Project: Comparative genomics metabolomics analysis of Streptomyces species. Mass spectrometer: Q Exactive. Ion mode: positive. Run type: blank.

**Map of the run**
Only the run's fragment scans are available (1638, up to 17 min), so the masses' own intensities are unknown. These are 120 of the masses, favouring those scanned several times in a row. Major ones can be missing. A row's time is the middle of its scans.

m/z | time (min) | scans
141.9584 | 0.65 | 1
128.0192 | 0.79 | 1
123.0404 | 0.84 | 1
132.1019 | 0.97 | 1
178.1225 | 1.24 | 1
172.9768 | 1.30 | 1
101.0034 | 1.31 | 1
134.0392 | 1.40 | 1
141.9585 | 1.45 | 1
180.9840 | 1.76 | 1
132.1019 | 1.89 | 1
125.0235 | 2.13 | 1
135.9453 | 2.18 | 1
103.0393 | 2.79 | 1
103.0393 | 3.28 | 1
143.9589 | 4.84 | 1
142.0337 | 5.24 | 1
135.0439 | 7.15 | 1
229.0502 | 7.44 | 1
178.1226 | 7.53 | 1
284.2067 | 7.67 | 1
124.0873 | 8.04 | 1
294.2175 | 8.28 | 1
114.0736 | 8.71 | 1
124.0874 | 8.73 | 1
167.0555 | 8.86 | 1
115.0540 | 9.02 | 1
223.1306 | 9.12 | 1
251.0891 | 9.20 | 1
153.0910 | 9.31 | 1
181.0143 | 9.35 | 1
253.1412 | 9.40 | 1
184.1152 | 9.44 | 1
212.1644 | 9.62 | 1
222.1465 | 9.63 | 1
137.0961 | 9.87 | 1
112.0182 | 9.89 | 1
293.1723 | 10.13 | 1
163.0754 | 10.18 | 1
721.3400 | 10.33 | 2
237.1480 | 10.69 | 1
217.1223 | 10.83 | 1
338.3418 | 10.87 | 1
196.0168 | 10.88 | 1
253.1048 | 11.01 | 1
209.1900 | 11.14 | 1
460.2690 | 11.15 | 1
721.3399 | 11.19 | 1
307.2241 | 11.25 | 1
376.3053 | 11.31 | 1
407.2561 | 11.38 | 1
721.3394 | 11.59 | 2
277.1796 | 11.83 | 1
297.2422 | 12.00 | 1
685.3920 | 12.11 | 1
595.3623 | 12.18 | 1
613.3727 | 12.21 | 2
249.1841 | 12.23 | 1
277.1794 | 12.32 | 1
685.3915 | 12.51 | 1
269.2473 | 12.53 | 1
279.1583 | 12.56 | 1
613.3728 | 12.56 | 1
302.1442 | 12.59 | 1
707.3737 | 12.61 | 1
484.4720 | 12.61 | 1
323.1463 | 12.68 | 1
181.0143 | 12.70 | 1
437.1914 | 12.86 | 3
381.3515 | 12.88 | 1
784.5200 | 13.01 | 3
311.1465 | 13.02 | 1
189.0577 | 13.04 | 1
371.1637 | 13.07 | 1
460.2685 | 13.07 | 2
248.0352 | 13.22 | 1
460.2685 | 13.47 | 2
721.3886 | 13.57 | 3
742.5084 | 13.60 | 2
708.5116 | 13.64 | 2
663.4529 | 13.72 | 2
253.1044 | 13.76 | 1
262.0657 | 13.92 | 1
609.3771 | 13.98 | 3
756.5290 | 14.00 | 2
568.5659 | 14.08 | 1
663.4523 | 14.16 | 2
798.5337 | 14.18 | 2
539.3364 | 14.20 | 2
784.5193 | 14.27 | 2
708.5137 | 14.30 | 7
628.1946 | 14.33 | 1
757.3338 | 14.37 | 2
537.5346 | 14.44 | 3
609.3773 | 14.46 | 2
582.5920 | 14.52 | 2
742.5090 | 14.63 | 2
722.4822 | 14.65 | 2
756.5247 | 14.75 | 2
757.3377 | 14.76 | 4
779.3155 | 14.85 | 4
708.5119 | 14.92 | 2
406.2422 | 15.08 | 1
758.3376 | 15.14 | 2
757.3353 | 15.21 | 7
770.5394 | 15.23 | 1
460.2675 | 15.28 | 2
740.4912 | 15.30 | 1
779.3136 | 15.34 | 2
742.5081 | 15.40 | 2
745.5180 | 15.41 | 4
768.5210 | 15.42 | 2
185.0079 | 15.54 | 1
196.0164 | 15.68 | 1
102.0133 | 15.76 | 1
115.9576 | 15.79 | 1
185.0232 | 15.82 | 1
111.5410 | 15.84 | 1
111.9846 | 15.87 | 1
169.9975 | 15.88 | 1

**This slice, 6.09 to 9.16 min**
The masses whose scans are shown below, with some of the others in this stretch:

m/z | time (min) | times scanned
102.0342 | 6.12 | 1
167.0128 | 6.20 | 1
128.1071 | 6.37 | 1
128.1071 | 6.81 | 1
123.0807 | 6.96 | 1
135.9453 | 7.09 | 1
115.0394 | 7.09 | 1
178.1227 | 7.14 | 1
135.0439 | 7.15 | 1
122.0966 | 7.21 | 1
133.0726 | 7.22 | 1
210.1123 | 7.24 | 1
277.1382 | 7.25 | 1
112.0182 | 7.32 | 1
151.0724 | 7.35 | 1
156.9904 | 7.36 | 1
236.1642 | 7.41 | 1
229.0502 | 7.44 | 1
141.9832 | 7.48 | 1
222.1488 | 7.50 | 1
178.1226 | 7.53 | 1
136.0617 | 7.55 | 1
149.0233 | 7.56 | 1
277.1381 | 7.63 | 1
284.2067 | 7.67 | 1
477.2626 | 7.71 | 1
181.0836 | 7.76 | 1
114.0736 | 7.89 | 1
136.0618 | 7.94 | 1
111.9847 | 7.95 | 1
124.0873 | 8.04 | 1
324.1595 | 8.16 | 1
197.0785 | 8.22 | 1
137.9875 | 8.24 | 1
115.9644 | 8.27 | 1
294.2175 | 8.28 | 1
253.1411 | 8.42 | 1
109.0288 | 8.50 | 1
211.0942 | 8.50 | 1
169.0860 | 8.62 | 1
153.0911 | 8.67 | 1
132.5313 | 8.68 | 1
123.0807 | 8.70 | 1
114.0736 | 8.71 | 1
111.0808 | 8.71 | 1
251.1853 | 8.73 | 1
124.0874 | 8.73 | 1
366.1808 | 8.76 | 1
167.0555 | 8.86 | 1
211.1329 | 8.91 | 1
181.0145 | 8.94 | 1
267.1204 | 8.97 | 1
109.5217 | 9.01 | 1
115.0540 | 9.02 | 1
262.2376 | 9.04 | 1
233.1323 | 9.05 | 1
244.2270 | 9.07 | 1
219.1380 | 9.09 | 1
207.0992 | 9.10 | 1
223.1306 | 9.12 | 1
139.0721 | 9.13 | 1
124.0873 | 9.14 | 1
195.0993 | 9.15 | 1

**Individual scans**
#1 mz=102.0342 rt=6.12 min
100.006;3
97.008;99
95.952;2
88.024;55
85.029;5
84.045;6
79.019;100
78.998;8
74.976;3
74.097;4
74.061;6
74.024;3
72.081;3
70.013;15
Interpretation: Unassigned.

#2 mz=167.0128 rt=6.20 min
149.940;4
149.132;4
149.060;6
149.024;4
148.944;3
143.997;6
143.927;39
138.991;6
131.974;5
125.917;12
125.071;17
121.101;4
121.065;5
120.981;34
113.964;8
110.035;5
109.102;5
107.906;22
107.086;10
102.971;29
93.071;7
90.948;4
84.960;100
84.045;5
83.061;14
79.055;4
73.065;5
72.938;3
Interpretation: Unknown.

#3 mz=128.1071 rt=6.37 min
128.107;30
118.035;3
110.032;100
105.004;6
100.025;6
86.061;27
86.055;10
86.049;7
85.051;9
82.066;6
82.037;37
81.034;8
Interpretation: Losses from the precursor: C3H6 to 86.061. Fragments: 86.061 C4H8NO+, 82.066 C5H8N+. Best ion formula, uncertain: C7H14NO+.

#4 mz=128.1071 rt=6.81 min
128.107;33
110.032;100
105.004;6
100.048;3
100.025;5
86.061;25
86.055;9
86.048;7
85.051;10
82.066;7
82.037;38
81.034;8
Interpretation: Losses from the precursor: C3H6 to 86.061. Assigned product ions: 86.061 C4H8NO+, 82.066 C5H8N+. Best ion formula, uncertain: C7H14NO+.

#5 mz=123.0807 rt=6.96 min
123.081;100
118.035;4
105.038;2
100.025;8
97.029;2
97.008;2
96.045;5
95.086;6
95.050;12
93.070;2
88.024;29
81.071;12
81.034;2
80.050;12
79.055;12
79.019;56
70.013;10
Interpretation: Losses from the precursor: CO to 95.086, C2H4 to 95.050, C2H2O to 81.071. Assigned ions: 95.050 C6H7O+, 79.019 C5H3O+. Ion C8H11O+, likely [M+H]+ of C8H10O; structure open. Confidence 0.81.
Possible structures for C8H10O [M+H]+ (probability): 1-Phenylethanol, CC(O)c1ccccc1 (12%); 2-Phenylethanol, OCCc1ccccc1 (5%); 2-Methylbenzyl alcohol, Cc1ccccc1CO (5%); something else (78%)

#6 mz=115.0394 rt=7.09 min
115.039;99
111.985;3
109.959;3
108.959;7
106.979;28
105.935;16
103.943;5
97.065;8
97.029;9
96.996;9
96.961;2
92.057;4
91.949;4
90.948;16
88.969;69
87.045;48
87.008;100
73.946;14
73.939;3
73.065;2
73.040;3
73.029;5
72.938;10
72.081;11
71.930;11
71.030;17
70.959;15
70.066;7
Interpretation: Losses from the precursor: CO to 87.045, C2H4 to 87.008. Low-mass fragments fit 97.029 C5H5O2+, 87.045 C4H7O2+, 87.008 C3H3O3+.

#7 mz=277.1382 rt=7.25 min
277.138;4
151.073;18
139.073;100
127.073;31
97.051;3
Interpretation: The ion at 139.073 would be the monomer if this is a proton-bound dimer.

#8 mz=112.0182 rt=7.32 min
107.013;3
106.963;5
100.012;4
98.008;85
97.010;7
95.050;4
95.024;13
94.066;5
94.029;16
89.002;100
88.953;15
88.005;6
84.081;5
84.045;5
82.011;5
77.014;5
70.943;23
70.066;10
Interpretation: Unassigned.

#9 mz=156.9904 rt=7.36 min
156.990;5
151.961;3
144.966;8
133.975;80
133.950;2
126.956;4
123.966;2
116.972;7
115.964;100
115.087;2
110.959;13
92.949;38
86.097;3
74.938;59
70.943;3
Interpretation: Reads as inorganic or metal-containing ion. Confidence 0.80.

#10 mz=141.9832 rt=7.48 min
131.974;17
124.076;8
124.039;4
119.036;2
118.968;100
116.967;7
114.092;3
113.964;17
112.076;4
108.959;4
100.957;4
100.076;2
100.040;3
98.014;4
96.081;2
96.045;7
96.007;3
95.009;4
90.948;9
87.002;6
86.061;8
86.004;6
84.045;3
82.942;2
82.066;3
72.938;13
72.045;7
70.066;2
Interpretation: Probably not a sample metabolite as such: chromium adduct ion, CrC2H6N2O2+. Confidence 0.60.

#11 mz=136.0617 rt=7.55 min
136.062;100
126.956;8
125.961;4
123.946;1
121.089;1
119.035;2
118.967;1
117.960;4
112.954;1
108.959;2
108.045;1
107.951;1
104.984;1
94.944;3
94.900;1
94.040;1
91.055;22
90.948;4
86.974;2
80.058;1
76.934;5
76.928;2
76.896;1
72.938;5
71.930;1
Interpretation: Best ion formula, uncertain: C5H6N5+.

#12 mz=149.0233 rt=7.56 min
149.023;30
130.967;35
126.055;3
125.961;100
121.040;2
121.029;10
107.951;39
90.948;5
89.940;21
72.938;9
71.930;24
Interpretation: Reads as inorganic or metal-containing ion. Confidence 0.80.

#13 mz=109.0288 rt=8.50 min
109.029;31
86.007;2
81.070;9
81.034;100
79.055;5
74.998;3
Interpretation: Composition C6H5O2+; not identified further. Confidence 1.00.
Possible structures (probability): 1,4-benzoquinone, O=C1C=CC(=O)C=C1 as [M+H]+ (23%); 1,2-Benzoquinone, O=C1C=CC=CC1=O as [M+H]+ (15%); 5-Hydroxymethyl-2-furancarboxaldehyde, O=Cc1ccc(CO)o1 as [M+H-H2O]+ (14%); Pyrogallol, Oc1cccc(O)c1O as [M+H-H2O]+ (4%); Hydroxyquinol, Oc1ccc(O)c(O)c1 as [M+H-H2O]+ (3%); something else (41%)

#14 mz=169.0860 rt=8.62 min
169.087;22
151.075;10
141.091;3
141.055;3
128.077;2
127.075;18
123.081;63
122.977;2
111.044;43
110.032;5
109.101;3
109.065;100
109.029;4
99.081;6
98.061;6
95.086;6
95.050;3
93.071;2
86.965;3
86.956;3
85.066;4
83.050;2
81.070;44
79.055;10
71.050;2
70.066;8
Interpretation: Ion C9H13O3+, likely [M+H]+ of C9H12O3; structure open. Confidence 0.94.
Possible structures for C9H12O3 [M+H]+ (probability): 3-methyl-2-(3-oxobutyl)-2H-furan-5-one, CC(=O)CCC1OC(=O)C=C1C (40%); 3,5-dimethyl-5-(2-oxopropyl)furan-2-one, CC(=O)CC1(C)C=C(C)C(=O)O1 (10%); CC(=O)CCC1=C(C)COC1=O (in silico) (5%); something else (45%)

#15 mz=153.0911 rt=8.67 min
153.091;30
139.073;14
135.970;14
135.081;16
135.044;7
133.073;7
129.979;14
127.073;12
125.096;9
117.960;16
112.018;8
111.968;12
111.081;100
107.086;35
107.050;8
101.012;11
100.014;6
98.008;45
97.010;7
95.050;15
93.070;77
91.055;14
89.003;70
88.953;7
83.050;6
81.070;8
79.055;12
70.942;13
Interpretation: Fragments: 135.081 C9H11O+, 111.081 C7H11O+, 107.086 C8H11+, 95.050 C6H7O+, 93.070 C7H9+, 91.055 C7H7+. Composition C9H13O2+; not identified further. Confidence 0.98.

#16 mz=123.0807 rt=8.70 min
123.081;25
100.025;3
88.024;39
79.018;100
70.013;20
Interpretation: Ion C8H11O+, likely [M+H]+ of C8H10O; structure open. Confidence 0.96.

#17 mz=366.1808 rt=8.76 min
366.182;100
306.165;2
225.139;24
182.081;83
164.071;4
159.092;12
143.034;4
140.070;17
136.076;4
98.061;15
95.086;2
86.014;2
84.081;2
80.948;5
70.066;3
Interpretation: C21H24N3O3+ fits the precursor's mass; [M+H]+ of C21H23N3O3. Structure not assigned.

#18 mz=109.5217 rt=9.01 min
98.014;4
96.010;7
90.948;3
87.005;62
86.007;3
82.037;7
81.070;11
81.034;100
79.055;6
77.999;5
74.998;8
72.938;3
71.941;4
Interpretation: Unknown.

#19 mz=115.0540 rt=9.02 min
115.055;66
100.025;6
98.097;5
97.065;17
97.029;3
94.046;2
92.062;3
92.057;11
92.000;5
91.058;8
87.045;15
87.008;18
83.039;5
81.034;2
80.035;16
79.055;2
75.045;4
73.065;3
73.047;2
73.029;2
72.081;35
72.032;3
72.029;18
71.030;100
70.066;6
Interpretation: Unassigned.

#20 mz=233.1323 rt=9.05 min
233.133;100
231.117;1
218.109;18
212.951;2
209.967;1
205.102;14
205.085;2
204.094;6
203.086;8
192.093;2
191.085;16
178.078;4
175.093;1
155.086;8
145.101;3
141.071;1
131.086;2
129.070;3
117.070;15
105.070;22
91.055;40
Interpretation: Fragment formulas: 105.070 C8H9+, 91.055 C7H7+. Composition C18H17+; not identified further. Confidence 1.00.

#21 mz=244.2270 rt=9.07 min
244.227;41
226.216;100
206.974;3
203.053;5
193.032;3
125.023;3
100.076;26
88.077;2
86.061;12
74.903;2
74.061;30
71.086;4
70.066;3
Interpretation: Fragment formulas: 226.216 C14H28NO+, 100.076 C5H10NO+, 86.061 C4H8NO+, 74.061 C3H8NO+. Ion C14H30NO2+, likely [M+H]+ of C14H29NO2; structure open. Confidence 0.91.

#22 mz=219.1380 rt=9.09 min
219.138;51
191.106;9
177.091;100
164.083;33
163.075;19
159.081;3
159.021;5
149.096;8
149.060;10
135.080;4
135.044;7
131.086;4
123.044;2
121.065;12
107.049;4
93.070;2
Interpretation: Assigned ions: 177.091 C11H13O2+, 163.075 C10H11O2+. Composition C14H19O2+; not identified further. Confidence 0.99.
Possible structures for C14H18O2 [M+H]+ (probability): 2,2,7,7-tetramethyl-3,6-dihydrofuro[3,2-g][1]benzofuran, CC1(C)Cc2ccc3c(c2O1)OC(C)(C)C3 (12%); 3,8-dimethyl-2,3,4,7,8,9-hexahydropyrano[2,3-g]chromene, CC1COc2cc3c(cc2C1)OCC(C)C3 (5%); 2,2-dimethyl-7-(2-methylprop-2-enoxy)-3H-1-benzofuran, C=C(C)COc1cccc2c1OC(C)(C)C2 (4%); something else (79%)

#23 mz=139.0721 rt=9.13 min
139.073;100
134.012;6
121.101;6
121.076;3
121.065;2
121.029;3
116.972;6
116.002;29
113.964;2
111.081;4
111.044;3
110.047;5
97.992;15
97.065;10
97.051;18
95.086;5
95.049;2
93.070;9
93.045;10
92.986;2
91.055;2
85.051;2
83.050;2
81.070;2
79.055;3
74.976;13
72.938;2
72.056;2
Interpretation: Low-mass fragments fit 97.051 C3H5N4+, 72.056 C2H6N3+.

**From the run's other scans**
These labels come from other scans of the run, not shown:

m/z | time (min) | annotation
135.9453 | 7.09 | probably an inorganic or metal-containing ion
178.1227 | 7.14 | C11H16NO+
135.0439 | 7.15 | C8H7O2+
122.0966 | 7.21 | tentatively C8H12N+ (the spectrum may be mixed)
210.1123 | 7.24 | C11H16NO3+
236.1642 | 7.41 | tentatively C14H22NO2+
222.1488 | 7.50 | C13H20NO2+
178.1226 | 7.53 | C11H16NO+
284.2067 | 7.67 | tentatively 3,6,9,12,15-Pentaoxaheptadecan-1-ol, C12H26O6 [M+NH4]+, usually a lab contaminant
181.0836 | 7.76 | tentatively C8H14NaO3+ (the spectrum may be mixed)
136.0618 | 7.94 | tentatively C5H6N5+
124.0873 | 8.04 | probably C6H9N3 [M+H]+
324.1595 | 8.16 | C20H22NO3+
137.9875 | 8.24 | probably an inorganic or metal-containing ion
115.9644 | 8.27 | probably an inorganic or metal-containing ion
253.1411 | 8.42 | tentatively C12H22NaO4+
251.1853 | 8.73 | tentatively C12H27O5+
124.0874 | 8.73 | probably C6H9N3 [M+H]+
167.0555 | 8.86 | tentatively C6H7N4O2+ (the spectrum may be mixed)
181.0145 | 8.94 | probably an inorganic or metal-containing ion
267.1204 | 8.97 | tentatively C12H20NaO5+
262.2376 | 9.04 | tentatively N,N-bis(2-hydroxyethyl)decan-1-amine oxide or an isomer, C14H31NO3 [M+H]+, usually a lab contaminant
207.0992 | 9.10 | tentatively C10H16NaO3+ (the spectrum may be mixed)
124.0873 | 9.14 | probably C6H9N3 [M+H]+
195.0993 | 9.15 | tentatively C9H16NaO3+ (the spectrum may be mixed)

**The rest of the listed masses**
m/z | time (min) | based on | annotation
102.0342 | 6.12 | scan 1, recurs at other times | unknown (perhaps background, or a peak's tail)
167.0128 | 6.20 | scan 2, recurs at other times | unknown (perhaps background, or a peak's tail)
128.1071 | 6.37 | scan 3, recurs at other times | tentatively C7H14NO+ (perhaps background, or a peak's tail)
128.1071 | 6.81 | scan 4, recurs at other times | tentatively C7H14NO+ (perhaps background, or a peak's tail)
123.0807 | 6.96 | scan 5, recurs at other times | probably C8H10O [M+H]+ (perhaps background, or a peak's tail)
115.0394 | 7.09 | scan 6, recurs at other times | unknown (perhaps background, or a peak's tail)
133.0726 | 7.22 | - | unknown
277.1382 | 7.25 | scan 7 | unknown
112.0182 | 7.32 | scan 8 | unknown
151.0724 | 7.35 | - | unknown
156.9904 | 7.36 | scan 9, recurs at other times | probably an inorganic or metal-containing ion (perhaps background, or a peak's tail)
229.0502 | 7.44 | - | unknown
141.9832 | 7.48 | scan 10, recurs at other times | probably a chromium adduct ion (perhaps background, or a peak's tail)
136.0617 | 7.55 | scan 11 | tentatively C5H6N5+
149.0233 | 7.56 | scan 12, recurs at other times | probably an inorganic or metal-containing ion (perhaps background, or a peak's tail)
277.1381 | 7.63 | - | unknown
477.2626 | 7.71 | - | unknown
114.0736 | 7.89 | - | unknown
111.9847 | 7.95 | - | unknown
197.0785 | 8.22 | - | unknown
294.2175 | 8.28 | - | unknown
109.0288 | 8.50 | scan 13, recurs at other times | C6H5O2+ (perhaps background, or a peak's tail)
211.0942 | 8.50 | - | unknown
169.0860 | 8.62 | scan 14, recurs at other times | probably C9H12O3 [M+H]+ (perhaps background, or a peak's tail)
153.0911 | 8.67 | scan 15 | C9H13O2+
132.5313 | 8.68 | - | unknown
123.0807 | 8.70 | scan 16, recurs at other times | probably C8H10O [M+H]+ (perhaps background, or a peak's tail)
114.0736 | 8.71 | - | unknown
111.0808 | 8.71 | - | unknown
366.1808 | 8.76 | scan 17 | probably C21H23N3O3 [M+H]+
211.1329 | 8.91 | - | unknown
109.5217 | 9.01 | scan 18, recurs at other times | unknown (perhaps background, or a peak's tail)
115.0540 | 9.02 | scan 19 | unknown
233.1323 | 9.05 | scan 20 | C18H17+
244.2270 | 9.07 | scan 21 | probably C14H29NO2 [M+H]+
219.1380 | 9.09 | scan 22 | C14H19O2+
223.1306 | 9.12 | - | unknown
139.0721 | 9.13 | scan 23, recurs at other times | unknown (perhaps background, or a peak's tail)